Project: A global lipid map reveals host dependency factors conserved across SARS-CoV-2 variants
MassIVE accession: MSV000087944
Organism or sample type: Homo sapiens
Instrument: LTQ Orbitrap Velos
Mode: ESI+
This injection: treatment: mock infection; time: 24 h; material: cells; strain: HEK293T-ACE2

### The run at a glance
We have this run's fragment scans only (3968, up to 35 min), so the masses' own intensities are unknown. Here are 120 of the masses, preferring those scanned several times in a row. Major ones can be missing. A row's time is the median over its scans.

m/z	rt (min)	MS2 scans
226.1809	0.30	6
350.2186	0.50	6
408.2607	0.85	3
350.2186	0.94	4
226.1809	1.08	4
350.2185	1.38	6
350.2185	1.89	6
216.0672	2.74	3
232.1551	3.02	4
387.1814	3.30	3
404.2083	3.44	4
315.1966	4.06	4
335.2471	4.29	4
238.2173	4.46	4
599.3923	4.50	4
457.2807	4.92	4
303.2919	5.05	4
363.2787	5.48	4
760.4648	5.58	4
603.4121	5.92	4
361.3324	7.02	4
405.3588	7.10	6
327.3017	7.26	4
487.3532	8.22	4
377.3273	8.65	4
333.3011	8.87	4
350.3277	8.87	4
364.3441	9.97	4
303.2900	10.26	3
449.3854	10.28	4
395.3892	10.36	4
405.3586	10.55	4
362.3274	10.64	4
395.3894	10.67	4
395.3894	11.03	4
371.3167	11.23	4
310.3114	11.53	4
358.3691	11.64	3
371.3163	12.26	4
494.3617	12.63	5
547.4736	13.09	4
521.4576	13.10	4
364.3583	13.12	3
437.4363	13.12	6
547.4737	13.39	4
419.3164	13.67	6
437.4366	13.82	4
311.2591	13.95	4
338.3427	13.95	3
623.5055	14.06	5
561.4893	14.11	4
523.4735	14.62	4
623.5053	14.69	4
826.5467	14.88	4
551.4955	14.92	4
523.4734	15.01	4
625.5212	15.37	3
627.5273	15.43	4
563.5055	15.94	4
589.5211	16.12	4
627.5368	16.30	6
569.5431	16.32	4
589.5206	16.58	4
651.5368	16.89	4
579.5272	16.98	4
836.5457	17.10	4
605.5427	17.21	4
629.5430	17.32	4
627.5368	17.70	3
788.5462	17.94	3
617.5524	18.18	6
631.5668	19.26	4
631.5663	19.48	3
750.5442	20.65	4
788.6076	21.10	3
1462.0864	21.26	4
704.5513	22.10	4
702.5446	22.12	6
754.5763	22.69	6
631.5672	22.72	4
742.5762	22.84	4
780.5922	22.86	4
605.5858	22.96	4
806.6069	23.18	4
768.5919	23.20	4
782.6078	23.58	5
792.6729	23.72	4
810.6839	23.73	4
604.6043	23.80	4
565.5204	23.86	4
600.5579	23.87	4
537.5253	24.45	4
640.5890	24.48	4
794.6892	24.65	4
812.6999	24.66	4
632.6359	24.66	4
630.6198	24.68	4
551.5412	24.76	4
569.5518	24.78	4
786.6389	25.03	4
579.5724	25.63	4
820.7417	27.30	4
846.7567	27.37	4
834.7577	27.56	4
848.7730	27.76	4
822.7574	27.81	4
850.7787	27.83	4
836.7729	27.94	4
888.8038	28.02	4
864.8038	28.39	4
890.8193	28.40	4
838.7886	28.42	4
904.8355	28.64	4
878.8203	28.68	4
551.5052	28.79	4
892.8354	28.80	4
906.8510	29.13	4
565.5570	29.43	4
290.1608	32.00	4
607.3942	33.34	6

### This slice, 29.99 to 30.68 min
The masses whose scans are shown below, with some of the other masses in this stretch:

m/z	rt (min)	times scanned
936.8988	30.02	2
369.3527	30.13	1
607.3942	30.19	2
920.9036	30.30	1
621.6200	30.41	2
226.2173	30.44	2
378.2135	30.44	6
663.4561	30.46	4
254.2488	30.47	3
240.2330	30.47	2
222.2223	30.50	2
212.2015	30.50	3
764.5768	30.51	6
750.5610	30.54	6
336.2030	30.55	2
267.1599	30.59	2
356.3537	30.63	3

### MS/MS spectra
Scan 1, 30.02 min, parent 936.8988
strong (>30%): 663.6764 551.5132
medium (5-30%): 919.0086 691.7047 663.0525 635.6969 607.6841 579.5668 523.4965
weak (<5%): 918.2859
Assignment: Best ion formula, uncertain: C59H118NO6+.

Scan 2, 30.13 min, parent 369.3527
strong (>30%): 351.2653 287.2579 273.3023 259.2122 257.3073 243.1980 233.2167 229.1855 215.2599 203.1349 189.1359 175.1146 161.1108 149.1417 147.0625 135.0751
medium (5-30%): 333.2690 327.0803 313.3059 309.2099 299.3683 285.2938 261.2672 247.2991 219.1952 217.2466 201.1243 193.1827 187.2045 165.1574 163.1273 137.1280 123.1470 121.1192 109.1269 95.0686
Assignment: The ion is C27H45+. This scan alone may not settle the call. Some main peaks are unassigned, so the spectrum may be mixed.

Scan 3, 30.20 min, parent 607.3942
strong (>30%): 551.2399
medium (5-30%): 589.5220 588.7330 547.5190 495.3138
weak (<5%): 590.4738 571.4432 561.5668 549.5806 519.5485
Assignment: Best ion formula, uncertain: C38H56O4P+. This scan alone may not settle the call. Some main peaks are unassigned, so the spectrum may be mixed.

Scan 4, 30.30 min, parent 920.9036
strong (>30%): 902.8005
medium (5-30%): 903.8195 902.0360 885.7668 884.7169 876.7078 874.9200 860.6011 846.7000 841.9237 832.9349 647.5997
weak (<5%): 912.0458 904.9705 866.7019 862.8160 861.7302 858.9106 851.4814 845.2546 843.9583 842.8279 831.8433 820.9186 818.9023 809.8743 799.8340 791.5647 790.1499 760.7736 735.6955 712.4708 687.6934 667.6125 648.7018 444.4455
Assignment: Best ion formula, uncertain: C59H118NO5+.

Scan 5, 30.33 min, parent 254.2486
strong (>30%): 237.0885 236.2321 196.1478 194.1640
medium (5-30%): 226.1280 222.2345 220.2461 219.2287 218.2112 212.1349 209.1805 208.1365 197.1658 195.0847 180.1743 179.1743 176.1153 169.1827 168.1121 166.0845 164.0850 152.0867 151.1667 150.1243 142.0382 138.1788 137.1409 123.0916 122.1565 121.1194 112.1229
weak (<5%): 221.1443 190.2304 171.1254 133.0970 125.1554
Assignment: Best ion formula, uncertain: C16H32NO+. Some main peaks are unassigned, so the spectrum may be mixed.

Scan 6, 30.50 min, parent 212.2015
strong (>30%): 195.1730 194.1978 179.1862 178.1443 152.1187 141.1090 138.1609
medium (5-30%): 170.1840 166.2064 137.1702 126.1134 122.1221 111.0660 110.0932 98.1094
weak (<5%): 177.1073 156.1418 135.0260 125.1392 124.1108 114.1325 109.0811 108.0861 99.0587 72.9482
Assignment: Best ion formula, uncertain: C13H26NO+. Some main peaks are unassigned, so the spectrum may be mixed.

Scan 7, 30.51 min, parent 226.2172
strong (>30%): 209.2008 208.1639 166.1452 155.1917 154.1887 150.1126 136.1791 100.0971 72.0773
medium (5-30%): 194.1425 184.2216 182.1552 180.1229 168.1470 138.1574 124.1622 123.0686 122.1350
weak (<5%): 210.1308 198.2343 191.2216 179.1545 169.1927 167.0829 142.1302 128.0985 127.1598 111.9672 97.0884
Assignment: Best ion formula, uncertain: C14H28NO+. This scan alone may not settle the call. Some main peaks are unassigned, so the spectrum may be mixed.

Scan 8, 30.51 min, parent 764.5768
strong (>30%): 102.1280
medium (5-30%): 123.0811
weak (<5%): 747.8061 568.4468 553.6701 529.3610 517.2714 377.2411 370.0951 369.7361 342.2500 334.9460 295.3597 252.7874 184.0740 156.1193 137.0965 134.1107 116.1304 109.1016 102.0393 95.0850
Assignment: Fragments with one fitting formula: 123.0811 C8H11O+, 102.1280 C6H16N+. No confident formula. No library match.

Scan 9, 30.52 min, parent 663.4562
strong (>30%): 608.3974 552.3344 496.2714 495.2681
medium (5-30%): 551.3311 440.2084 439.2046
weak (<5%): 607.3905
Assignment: Likely Tris(2,4-di-tert-butylphenyl)phosphate, CC(C)(C)c1ccc(OP(=O)(Oc2ccc(C(C)(C)C)cc2C(C)(C)C)Oc2ccc(C(C)(C)C)cc2C(C)(C)C)c(C(C)(C)C)c1 (C42H63O4P, [M+H]+).

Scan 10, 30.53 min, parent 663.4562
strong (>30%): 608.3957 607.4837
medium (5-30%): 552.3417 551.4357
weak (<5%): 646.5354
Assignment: The ion is C42H64O4P+. This scan alone may not settle the call.

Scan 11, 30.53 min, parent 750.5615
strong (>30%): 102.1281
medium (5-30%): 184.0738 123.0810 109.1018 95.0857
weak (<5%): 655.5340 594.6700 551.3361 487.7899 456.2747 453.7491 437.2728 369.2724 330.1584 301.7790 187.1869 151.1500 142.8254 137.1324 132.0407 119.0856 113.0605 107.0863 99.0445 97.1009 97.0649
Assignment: Fragments with one fitting formula: 123.0810 C8H11O+, 109.1018 C8H13+, 102.1281 C6H16N+, 95.0857 C7H11+. No confident formula. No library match.

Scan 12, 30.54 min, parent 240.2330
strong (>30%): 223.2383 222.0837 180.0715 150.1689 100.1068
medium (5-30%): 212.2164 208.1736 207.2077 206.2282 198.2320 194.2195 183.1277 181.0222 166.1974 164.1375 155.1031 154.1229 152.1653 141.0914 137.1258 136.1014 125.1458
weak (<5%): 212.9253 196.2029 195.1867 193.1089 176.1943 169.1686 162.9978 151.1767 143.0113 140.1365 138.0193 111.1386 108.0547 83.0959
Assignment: Best ion formula, uncertain: C15H30NO+. This scan alone may not settle the call. Some main peaks are unassigned, so the spectrum may be mixed.

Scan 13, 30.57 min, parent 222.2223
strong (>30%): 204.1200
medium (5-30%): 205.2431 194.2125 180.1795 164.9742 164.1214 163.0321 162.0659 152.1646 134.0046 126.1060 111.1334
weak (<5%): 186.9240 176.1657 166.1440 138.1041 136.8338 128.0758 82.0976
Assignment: Best ion formula, uncertain: C15H28N+. This scan alone may not settle the call. Some main peaks are unassigned, so the spectrum may be mixed.

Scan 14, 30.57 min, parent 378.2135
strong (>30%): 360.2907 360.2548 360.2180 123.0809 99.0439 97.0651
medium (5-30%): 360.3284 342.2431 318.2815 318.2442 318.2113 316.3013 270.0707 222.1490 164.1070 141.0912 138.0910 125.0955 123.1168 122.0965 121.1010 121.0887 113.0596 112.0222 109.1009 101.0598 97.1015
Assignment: Fragments with one fitting formula: 123.1168 C9H15+, 123.0809 C8H11O+, 122.0965 C8H12N+, 121.1010 C9H13+, 109.1009 C8H13+, 97.1015 C7H13+, 97.0651 C6H9O+. No confident formula. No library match.

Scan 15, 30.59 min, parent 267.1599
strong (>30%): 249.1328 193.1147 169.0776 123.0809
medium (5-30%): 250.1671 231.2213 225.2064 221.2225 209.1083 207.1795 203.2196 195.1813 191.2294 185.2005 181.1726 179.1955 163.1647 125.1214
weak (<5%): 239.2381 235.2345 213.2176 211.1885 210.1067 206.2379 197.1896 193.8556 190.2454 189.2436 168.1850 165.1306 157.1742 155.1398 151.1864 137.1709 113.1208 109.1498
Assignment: The ion is C15H23O4+. This scan alone may not settle the call. Some main peaks are unassigned, so the spectrum may be mixed.

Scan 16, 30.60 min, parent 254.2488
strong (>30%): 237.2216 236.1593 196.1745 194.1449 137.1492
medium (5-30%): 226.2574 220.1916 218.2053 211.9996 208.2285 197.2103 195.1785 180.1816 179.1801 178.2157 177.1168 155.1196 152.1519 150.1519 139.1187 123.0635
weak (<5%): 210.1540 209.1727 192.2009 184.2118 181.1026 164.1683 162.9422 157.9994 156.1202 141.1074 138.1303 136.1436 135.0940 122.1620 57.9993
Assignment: Best ion formula, uncertain: C16H32NO+. Some main peaks are unassigned, so the spectrum may be mixed.

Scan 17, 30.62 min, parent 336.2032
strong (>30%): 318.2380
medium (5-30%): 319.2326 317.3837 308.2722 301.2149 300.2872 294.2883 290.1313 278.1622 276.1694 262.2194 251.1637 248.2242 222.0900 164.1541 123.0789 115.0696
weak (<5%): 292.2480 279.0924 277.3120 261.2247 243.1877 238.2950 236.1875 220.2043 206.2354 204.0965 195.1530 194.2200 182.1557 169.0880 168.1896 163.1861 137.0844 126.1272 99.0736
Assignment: Best ion formula, uncertain: C15H30NO7+. This spectrum alone may not be enough to confirm it. Some main peaks are unassigned, so the spectrum may be mixed.

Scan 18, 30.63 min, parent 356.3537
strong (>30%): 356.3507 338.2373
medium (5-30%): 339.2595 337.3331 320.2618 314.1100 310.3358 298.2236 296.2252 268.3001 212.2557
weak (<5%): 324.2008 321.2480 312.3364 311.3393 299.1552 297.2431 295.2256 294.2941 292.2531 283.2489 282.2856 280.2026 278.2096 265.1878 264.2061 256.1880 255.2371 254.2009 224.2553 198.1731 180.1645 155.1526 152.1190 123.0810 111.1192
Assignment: Best ion formula, uncertain: C22H46NO2+. Some main peaks are unassigned, so the spectrum may be mixed.

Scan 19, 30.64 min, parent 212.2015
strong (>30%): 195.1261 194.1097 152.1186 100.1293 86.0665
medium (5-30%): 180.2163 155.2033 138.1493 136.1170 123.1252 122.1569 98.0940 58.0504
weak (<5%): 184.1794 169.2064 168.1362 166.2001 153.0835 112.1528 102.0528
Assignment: Best ion formula, uncertain: C13H26NO+. Some main peaks are unassigned, so the spectrum may be mixed.

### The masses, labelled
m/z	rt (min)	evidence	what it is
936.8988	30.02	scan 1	tentatively C59H118NO6+
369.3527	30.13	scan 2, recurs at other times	probably C27H45+ (the spectrum may be mixed) (perhaps background, or a peak's tail)
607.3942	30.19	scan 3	tentatively C38H56O4P+ (the spectrum may be mixed)
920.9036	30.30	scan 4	tentatively C59H118NO5+
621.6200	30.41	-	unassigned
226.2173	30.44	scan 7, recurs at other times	tentatively C14H28NO+ (the spectrum may be mixed) (perhaps background, or a peak's tail)
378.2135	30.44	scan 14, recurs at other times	unassigned (perhaps background, or a peak's tail)
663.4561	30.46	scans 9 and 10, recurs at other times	likely Tris(2,4-di-tert-butylphenyl)phosphate, C42H63O4P [M+H]+, usually a lab contaminant (perhaps background, or a peak's tail)
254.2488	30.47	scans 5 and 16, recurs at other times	tentatively C16H32NO+ (the spectrum may be mixed) (perhaps background, or a peak's tail)
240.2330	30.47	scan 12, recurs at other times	tentatively C15H30NO+ (the spectrum may be mixed) (perhaps background, or a peak's tail)
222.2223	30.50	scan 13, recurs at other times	tentatively C15H28N+ (the spectrum may be mixed) (perhaps background, or a peak's tail)
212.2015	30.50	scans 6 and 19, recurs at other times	tentatively C13H26NO+ (the spectrum may be mixed) (perhaps background, or a peak's tail)
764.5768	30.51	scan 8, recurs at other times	unassigned (perhaps background, or a peak's tail)
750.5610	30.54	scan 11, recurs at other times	unassigned (perhaps background, or a peak's tail)
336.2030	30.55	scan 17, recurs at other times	tentatively C15H30NO7+ (the spectrum may be mixed) (perhaps background, or a peak's tail)
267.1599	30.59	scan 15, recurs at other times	probably C15H23O4+ (the spectrum may be mixed) (perhaps background, or a peak's tail)
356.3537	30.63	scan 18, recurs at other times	tentatively C22H46NO2+ (the spectrum may be mixed) (perhaps background, or a peak's tail)